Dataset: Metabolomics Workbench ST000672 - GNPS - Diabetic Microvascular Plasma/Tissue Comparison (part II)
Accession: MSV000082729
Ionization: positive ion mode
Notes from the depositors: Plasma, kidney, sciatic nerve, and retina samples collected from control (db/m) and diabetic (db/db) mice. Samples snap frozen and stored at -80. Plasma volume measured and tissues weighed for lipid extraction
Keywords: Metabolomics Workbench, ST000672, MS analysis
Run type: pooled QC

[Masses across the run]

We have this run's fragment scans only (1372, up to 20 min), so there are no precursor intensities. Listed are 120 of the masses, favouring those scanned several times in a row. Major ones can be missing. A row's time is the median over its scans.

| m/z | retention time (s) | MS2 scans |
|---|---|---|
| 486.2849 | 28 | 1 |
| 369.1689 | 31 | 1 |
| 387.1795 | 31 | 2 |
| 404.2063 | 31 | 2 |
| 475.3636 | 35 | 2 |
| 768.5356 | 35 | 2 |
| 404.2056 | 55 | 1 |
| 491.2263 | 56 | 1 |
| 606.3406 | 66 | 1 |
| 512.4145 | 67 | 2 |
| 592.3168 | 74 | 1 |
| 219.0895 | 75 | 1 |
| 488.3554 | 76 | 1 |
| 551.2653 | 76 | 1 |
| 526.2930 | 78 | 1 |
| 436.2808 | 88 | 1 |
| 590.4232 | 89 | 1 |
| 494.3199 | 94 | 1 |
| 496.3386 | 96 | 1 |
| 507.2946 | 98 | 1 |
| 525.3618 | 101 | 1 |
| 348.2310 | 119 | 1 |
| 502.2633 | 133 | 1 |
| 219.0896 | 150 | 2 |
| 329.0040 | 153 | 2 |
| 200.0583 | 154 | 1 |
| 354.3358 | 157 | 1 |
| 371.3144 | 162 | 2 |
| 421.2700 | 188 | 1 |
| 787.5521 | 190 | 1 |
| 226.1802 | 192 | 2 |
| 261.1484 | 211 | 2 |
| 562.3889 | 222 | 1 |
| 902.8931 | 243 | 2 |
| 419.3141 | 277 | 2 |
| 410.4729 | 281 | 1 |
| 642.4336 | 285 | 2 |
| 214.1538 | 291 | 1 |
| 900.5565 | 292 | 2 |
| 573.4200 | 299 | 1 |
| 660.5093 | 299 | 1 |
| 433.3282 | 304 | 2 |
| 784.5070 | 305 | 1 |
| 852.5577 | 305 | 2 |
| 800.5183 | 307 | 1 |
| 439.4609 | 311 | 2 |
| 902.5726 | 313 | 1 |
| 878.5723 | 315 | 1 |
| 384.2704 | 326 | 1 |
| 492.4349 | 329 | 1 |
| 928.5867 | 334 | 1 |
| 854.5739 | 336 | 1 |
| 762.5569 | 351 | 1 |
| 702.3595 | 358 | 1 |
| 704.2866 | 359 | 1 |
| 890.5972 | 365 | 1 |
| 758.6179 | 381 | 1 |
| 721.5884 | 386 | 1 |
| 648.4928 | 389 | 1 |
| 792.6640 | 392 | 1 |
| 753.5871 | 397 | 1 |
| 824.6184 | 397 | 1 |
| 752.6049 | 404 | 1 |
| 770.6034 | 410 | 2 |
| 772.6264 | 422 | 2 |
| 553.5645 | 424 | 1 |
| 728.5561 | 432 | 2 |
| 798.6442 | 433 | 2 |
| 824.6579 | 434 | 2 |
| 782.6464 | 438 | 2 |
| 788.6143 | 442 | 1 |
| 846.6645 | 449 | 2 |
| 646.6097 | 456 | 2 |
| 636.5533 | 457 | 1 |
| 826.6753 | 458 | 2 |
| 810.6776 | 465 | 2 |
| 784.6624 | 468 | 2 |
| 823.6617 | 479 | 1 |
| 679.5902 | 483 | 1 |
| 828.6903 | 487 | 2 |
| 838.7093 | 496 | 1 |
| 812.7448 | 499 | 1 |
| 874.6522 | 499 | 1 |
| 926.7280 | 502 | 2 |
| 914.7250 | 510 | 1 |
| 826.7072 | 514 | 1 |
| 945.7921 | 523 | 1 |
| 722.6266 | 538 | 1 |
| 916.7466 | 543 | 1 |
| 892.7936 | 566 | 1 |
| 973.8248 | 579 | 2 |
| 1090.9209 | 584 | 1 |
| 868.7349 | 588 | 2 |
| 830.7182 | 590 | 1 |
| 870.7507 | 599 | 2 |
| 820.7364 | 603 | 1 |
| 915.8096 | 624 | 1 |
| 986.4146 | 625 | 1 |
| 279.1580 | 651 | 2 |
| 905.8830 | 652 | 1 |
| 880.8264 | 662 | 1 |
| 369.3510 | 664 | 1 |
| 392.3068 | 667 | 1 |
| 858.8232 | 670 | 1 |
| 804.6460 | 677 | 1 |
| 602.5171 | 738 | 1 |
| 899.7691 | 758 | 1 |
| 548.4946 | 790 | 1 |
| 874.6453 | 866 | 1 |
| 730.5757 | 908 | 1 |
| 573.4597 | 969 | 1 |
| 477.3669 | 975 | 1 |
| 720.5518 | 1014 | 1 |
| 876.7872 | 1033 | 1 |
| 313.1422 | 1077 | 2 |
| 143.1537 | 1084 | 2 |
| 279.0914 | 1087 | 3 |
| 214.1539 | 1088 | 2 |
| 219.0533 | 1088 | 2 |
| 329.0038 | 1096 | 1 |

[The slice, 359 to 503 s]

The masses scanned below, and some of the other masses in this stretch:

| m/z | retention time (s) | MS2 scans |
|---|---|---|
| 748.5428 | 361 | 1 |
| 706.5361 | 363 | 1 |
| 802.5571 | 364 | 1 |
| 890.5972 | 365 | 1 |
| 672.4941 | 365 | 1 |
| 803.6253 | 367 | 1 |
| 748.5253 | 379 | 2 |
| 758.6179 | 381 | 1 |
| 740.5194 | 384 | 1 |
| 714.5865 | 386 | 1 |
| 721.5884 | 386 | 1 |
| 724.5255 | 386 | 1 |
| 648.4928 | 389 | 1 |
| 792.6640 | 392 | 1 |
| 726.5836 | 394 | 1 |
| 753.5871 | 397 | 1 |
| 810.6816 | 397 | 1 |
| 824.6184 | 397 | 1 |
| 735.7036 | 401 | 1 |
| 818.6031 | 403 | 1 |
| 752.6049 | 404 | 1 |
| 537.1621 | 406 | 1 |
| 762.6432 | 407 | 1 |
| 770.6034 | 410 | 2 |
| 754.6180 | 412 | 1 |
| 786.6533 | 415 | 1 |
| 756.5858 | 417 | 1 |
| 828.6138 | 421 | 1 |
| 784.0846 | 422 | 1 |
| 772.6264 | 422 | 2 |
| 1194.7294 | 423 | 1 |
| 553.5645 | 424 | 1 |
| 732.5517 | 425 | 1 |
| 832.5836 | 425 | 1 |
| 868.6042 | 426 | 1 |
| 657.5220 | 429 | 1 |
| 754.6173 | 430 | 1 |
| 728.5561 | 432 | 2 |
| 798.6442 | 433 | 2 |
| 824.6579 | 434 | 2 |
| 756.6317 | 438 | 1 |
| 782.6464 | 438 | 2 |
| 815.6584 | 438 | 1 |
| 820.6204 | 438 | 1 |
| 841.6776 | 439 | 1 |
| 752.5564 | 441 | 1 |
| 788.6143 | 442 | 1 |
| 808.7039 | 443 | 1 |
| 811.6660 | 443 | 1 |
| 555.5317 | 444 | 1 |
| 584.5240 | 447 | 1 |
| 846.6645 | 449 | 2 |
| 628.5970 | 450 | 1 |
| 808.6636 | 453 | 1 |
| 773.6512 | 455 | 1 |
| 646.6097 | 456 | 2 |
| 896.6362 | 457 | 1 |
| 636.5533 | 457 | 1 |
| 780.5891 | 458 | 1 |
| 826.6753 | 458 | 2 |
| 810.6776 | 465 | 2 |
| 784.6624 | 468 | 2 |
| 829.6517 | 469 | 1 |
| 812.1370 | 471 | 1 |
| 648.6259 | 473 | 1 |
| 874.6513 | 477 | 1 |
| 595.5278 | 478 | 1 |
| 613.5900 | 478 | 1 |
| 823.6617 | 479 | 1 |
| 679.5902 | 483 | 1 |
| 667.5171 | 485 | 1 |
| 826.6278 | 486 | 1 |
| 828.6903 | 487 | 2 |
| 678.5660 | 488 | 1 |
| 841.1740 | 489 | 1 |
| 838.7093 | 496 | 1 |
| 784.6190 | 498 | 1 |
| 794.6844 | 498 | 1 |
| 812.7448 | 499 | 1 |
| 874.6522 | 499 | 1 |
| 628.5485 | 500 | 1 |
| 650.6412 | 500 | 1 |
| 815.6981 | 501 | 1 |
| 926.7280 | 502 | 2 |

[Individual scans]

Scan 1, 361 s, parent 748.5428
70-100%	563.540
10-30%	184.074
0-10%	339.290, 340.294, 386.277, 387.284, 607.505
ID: Ion C40H79NO9P+, likely [M+H]+ of C40H78NO9P; structure open. Likely class: Glycerophospholipids.
Peaks:
m/z 607.505 C34H72O6P+
m/z 563.540 C37H71O3+
m/z 184.074 C5H15NO4P+

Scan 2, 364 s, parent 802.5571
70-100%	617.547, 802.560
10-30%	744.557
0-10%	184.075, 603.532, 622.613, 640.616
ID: Fragments are those of a phosphatidylserine. Mass fits PS 37:2, C43H80NO10P, as [M+H]+.
Peaks:
m/z 802.560 C43H81NO10P+ precursor
m/z 744.557 C41H79NO8P+ (loss of C2H2O2)
m/z 617.547 C40H73O4+
m/z 603.532 C39H71O4+

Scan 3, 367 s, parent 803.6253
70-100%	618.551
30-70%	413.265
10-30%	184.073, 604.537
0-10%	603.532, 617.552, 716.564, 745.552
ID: Tentatively CCCCCCCCC=CCCCCCCCC(=O)OC(COC(=O)CCCCCCCCCCCCCCCCCN)COP(=O)(O)OCC[N+](C)(C)C or a related isomer (C44H88N2O8P, [M]+).
Peaks:
m/z 745.552 C40H78N2O8P+ (loss of C4H10)
m/z 617.552 C40H73O4+
m/z 184.073 C5H15NO4P+

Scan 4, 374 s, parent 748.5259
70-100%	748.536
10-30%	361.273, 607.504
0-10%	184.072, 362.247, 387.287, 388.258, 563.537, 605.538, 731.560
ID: Ion formula C43H75NO7P+; adduct and structure open.

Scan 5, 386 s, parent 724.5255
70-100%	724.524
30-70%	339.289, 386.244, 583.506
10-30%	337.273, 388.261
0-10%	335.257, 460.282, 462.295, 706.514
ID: A weak lead: PE O-36:5, C41H74NO7P, [M+H]+.
Peaks:
m/z 724.524 C41H75NO7P+ precursor
m/z 706.514 C41H73NO6P+ (loss of H2O)
m/z 583.506 C39H67O3+
m/z 460.282 C23H43NO6P+
m/z 388.261 C20H39NO4P+
m/z 386.244 C20H37NO4P+
m/z 339.289 C21H39O3+
m/z 337.273 C21H37O3+
m/z 335.257 C21H35O3+

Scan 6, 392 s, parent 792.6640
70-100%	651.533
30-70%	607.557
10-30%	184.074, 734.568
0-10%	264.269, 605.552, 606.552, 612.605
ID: Tentative composition C48H90NO7+.

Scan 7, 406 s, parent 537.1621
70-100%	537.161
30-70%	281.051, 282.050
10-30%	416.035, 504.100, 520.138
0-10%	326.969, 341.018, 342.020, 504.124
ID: Reads as siloxane background ion.

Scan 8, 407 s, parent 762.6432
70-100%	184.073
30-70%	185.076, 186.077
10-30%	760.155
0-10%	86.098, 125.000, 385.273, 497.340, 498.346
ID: Tentative composition C42H89N3O6P+. Another ion of the same compound would help confirm this.

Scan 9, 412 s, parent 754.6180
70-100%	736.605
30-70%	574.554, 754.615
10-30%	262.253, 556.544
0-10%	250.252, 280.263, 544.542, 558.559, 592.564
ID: A weak lead: HexCer 38:2;O2, C44H83NO8, [M+H]+.
Peaks:
m/z 754.615 C44H84NO8+ precursor
m/z 736.605 C44H82NO7+ (loss of H2O)
m/z 592.564 C38H74NO3+
m/z 574.554 C38H72NO2+
m/z 556.544 C38H70NO+
m/z 262.253 C18H32N+

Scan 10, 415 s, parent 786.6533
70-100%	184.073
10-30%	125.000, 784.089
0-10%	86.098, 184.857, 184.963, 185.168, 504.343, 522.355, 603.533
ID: A weak lead: SM 40:2;O2, C45H89N2O6P, [M+H]+. The selected precursor is its M+1 isotope peak.

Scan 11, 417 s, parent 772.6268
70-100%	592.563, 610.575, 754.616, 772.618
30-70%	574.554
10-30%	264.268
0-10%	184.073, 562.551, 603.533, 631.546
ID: Losses from the precursor: H2O to 754.616, C6H10O5 to 610.575.

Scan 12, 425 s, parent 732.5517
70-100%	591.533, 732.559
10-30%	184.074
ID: Ion formula C40H79NO8P+; adduct and structure open. Likely class: Glycerophospholipids.
Peaks:
m/z 732.559 C40H79NO8P+ precursor
m/z 591.533 C38H71O4+
m/z 184.074 C5H15NO4P+

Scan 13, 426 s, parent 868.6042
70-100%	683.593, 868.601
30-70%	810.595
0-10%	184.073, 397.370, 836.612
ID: Level 3: PS 42:4 | C48H86NO10P | [M+H]+. Only the total of carbons and double bonds is known.

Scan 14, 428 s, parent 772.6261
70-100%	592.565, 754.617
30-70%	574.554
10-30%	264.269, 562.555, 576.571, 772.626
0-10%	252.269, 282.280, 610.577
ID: [M+H]+ of HexCer 38:1;O3, C44H85NO9.
Peaks:
m/z 772.626 C44H86NO9+ precursor
m/z 754.617 C44H84NO8+ (loss of H2O)
m/z 610.577 C38H76NO4+
m/z 592.565 C38H74NO3+
m/z 576.571 C38H74NO2+
m/z 574.554 C38H72NO2+
m/z 562.555 C37H72NO2+
m/z 282.280 C18H36NO+
m/z 264.269 C18H34N+
m/z 252.269 C17H34N+

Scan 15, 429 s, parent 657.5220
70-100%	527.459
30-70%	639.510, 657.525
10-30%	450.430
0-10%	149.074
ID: Ion C37H73N2O5S+, likely [M+H]+ of C37H72N2O5S; structure open. Likely class: Fatty Acyls.
Peaks:
m/z 657.525 C37H73N2O5S+ precursor
m/z 639.510 C37H71N2O4S+ (loss of H2O)
m/z 450.430 C29H56NO2+
m/z 149.074 C5H13N2OS+
Ranked candidates for C37H72N2O5S [M+H]+:
12% CCCCCCCCCCCCCCCCCCCCCCCCCC(=O)SCCNC(=O)CCNC(=O)C(O)C(C)(C)CO (in silico)
88% other

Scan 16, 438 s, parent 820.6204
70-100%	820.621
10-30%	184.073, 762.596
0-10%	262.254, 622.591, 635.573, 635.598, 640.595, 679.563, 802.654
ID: [M+H]+ of PC O-40:6, C48H86NO7P (rule-based lipid annotation). Sum composition; the individual chains are not resolved.
Peaks:
m/z 820.621 C48H87NO7P+ precursor
m/z 762.596 C46H83O6P+•
m/z 184.073 C5H15NO4P+

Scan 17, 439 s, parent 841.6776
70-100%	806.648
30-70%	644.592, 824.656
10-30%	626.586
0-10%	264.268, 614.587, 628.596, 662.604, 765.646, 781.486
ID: Tentative composition C48H94N2O7P+.
Peaks:
m/z 824.656 C48H91NO7P+ (loss of NH3)
m/z 626.586 C42H76NO2+
m/z 614.587 C41H76NO2+
m/z 264.268 C18H34N+

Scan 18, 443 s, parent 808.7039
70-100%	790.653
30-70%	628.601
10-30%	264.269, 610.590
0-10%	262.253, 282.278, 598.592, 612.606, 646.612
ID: Tentative composition C49H94NO7+. A better scan would help confirm this.

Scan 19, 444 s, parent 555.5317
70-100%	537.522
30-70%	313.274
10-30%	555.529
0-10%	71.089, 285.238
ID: Ion formula C35H71O4+; adduct and structure open.
Peaks:
m/z 555.529 C35H71O4+ precursor
m/z 537.522 C35H69O3+ (loss of H2O)
m/z 313.274 C19H37O3+

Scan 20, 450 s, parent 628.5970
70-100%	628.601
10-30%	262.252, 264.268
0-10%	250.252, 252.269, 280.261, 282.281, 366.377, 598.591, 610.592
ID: Ion formula C42H78NO2+; adduct and structure open. Likely class: Sphingolipids.
Peaks:
m/z 628.601 C42H78NO2+ precursor
m/z 610.592 C42H76NO+ (loss of H2O)
m/z 598.591 C41H76NO+ (loss of CH2O)
m/z 264.268 C18H34N+
m/z 262.252 C18H32N+
m/z 252.269 C17H34N+
m/z 250.252 C17H32N+

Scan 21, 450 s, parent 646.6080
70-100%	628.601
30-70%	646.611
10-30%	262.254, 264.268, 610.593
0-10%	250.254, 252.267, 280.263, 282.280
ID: Ion formula C42H80NO3+; adduct and structure open. Likely class: Sphingolipids.
Peaks:
m/z 646.611 C42H80NO3+ precursor
m/z 628.601 C42H78NO2+ (loss of H2O)
m/z 610.593 C42H76NO+ (loss of 2 H2O)
m/z 282.280 C18H36NO+
m/z 264.268 C18H34N+
m/z 262.254 C18H32N+

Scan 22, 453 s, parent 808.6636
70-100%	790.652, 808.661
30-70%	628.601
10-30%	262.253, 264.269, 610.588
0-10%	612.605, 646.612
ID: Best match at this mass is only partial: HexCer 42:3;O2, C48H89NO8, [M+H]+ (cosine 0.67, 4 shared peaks). Losses from the precursor: C6H12O6 to 628.601.

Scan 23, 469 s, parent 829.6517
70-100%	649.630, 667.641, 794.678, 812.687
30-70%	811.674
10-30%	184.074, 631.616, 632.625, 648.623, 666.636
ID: Tentative composition C49H90NaO8+. Another ion of the same compound would help confirm this.

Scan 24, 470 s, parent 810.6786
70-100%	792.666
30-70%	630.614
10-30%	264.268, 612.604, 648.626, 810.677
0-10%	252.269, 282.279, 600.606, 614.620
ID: Tentative composition C48H92NO8+. Another ion of the same compound would help confirm this.

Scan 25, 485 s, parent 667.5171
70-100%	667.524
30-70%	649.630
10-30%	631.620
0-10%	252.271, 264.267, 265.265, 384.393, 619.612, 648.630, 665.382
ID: Reads as inorganic or metal-containing ion.

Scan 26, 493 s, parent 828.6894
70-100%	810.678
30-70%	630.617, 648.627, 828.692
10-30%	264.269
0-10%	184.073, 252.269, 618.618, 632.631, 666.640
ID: Ion C48H94NO9+, likely [M+H]+ of C48H93NO9; structure open. Likely class: Sphingolipids.
Peaks:
m/z 828.692 C48H94NO9+ precursor
m/z 810.678 C48H92NO8+ (loss of H2O)
m/z 666.640 C42H84NO4+
m/z 648.627 C42H82NO3+
m/z 632.631 C42H82NO2+
m/z 630.617 C42H80NO2+
m/z 618.618 C41H80NO2+
m/z 264.269 C18H34N+

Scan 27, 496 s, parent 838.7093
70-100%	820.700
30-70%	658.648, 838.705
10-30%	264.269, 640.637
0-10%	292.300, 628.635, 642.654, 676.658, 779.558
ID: Ion C50H96NO8+, likely [M+H]+ of C50H95NO8; structure open.
Peaks:
m/z 838.705 C50H96NO8+ precursor
m/z 820.700 C50H94NO7+ (loss of H2O)
m/z 676.658 C44H86NO3+
m/z 658.648 C44H84NO2+
m/z 640.637 C44H82NO+
m/z 292.300 C20H38N+
m/z 264.269 C18H34N+

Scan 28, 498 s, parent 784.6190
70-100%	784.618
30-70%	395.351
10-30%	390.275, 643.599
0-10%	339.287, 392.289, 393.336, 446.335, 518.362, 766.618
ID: Ion C45H87NO7P+, likely [M+H]+ of C45H86NO7P; structure open. Likely class: Glycerophospholipids.
Peaks:
m/z 784.618 C45H87NO7P+ precursor
m/z 643.599 C43H79O3+
m/z 518.362 C27H53NO6P+
m/z 395.351 C25H47O3+
m/z 393.336 C25H45O3+
m/z 390.275 C20H41NO4P+

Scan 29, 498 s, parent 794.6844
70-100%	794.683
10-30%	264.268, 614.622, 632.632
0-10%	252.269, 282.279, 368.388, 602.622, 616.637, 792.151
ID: Ion C48H92NO7+, likely [M+H-H2O]+ of C48H93NO8; structure open. Likely class: Sphingolipids.
Peaks:
m/z 794.683 C48H92NO7+ precursor
m/z 632.632 C42H82NO2+
m/z 616.637 C42H82NO+
m/z 614.622 C42H80NO+
m/z 602.622 C41H80NO+
m/z 368.388 C24H50NO+
m/z 282.279 C18H36NO+
m/z 264.268 C18H34N+
m/z 252.269 C17H34N+

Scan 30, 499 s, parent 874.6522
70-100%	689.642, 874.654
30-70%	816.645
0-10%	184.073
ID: phosphatidylserine; PS 42:1; C48H92NO10P; [M+H]+. Sum composition; the individual chains are not resolved.
Peaks:
m/z 874.654 C48H93NO10P+ precursor
m/z 816.645 C46H91NO8P+ (loss of C2H2O2)
m/z 689.642 C45H85O4+

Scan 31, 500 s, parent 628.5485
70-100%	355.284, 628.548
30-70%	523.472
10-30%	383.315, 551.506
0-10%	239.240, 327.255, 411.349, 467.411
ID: [M+NH4]+ of TG 34:0, C37H70O6 (rule-based lipid annotation). Sum composition; the individual chains are not resolved.
Peaks:
m/z 628.548 C37H74NO6+ precursor
m/z 551.506 C35H67O4+ (loss of C2H7NO2)
m/z 523.472 C33H63O4+
m/z 467.411 C29H55O4+
m/z 383.315 C23H43O4+
m/z 355.284 C21H39O4+

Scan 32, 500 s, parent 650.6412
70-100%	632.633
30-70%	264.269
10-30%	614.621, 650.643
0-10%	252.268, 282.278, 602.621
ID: ceramide; Cer 18:1;O2/24:0; C42H83NO3; [M+H]+.
Peaks:
m/z 650.643 C42H84NO3+ precursor
m/z 632.633 C42H82NO2+ (loss of H2O)
m/z 614.621 C42H80NO+ (loss of 2 H2O)
m/z 282.278 C18H36NO+
m/z 264.269 C18H34N+
m/z 252.268 C17H34N+

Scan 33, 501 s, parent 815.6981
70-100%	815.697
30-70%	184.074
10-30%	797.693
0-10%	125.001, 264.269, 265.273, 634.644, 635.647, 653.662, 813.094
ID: [M+H]+ of SM 42:1;O2, C47H95N2O6P (rule-based lipid annotation).
Peaks:
m/z 815.697 C47H96N2O6P+ precursor
m/z 797.693 C47H94N2O5P+ (loss of H2O)
m/z 653.662 C46H85O+
m/z 264.269 C18H34N+
m/z 184.074 C5H15NO4P+
m/z 125.001 C2H6O4P+

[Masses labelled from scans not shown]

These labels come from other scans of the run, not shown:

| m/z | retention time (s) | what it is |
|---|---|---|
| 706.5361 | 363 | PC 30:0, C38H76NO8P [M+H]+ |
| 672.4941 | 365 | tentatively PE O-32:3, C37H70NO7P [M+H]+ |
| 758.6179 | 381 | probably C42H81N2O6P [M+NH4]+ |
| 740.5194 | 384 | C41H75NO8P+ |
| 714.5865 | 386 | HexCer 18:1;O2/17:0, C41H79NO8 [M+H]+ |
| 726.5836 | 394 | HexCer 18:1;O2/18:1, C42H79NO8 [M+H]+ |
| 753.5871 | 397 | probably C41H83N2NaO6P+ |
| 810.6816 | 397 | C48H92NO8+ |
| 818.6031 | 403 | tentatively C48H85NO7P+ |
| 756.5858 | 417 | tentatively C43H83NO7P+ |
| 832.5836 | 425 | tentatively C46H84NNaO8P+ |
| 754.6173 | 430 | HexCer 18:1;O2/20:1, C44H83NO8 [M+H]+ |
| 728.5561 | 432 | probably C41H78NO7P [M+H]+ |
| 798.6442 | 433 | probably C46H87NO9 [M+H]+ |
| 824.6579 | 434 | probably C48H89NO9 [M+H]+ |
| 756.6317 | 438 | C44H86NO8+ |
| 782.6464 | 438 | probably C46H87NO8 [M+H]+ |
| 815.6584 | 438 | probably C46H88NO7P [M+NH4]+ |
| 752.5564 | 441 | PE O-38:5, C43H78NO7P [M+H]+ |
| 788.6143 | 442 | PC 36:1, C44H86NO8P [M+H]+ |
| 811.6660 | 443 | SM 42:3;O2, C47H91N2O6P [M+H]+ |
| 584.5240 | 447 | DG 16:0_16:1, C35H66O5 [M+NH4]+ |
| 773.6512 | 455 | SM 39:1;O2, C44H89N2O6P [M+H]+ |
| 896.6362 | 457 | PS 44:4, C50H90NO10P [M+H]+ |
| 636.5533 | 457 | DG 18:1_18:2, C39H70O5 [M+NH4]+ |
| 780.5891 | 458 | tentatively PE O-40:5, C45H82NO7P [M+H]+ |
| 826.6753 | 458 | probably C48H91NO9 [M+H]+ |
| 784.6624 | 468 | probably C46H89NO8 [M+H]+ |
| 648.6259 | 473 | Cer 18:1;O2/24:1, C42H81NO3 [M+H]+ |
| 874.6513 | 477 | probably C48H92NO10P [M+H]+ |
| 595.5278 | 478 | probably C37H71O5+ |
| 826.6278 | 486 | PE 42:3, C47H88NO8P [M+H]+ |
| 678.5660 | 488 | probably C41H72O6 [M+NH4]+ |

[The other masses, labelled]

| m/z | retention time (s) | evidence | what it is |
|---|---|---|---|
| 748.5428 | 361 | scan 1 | probably C40H78NO9P [M+H]+ |
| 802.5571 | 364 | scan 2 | PS 37:2, C43H80NO10P [M+H]+ |
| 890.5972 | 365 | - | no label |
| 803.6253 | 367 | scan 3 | tentatively CCCCCCCCC=CCCCCCCCC(=O)OC(COC(=O)CCCCCCCCCCCCCCCCCN)COP(=O)(O)OCC[N+](C)(C)C or an isomer, C44H88N2O8P [M]+ |
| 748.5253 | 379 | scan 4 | probably C43H75NO7P+ |
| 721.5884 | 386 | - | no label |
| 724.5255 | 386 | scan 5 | tentatively PE O-36:5, C41H74NO7P [M+H]+ |
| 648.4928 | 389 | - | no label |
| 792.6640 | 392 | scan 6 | tentatively C48H90NO7+ |
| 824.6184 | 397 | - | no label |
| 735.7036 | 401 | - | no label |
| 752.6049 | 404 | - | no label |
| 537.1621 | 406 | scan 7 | probably a siloxane background ion |
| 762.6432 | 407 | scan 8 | tentatively C42H89N3O6P+ |
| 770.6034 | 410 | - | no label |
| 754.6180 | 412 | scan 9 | tentatively HexCer 38:2;O2, C44H83NO8 [M+H]+ |
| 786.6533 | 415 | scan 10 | perhaps an isotope peak of C45H90N2O6P+ |
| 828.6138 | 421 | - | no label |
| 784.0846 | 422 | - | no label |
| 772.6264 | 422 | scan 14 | HexCer 38:1;O3, C44H85NO9 [M+H]+ |
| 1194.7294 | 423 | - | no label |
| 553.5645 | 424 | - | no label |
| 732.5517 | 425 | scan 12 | C40H79NO8P+ |
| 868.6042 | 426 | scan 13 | PS 42:4, C48H86NO10P [M+H]+ |
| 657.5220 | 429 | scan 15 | probably C37H72N2O5S [M+H]+ |
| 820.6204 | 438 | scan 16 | PC O-40:6, C48H86NO7P [M+H]+ |
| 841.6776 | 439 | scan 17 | tentatively C48H94N2O7P+ |
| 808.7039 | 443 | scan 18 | tentatively C49H94NO7+ |
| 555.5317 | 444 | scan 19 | C35H71O4+ |
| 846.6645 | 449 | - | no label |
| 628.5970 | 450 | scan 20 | C42H78NO2+ |
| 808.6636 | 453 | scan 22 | no label |
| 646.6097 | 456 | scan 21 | C42H80NO3+ |
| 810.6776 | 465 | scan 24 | tentatively C48H92NO8+ |
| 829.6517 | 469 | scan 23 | tentatively C49H90NaO8+ |
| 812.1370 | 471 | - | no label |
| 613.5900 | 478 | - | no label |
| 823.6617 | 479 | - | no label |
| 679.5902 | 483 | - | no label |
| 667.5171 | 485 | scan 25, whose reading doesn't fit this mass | no label |
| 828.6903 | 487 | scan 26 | probably C48H93NO9 [M+H]+ |
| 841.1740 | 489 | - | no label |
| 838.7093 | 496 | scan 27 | probably C50H95NO8 [M+H]+ |
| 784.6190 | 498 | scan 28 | probably C45H86NO7P [M+H]+ |
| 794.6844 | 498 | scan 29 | probably C48H93NO8 [M+H-H2O]+ |
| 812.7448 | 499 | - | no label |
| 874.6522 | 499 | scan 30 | PS 42:1, C48H92NO10P [M+H]+ |
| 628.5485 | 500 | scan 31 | TG 34:0, C37H70O6 [M+NH4]+ |
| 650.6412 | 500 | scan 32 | Cer 18:1;O2/24:0, C42H83NO3 [M+H]+ |
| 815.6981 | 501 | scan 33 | SM 42:1;O2, C47H95N2O6P [M+H]+ |
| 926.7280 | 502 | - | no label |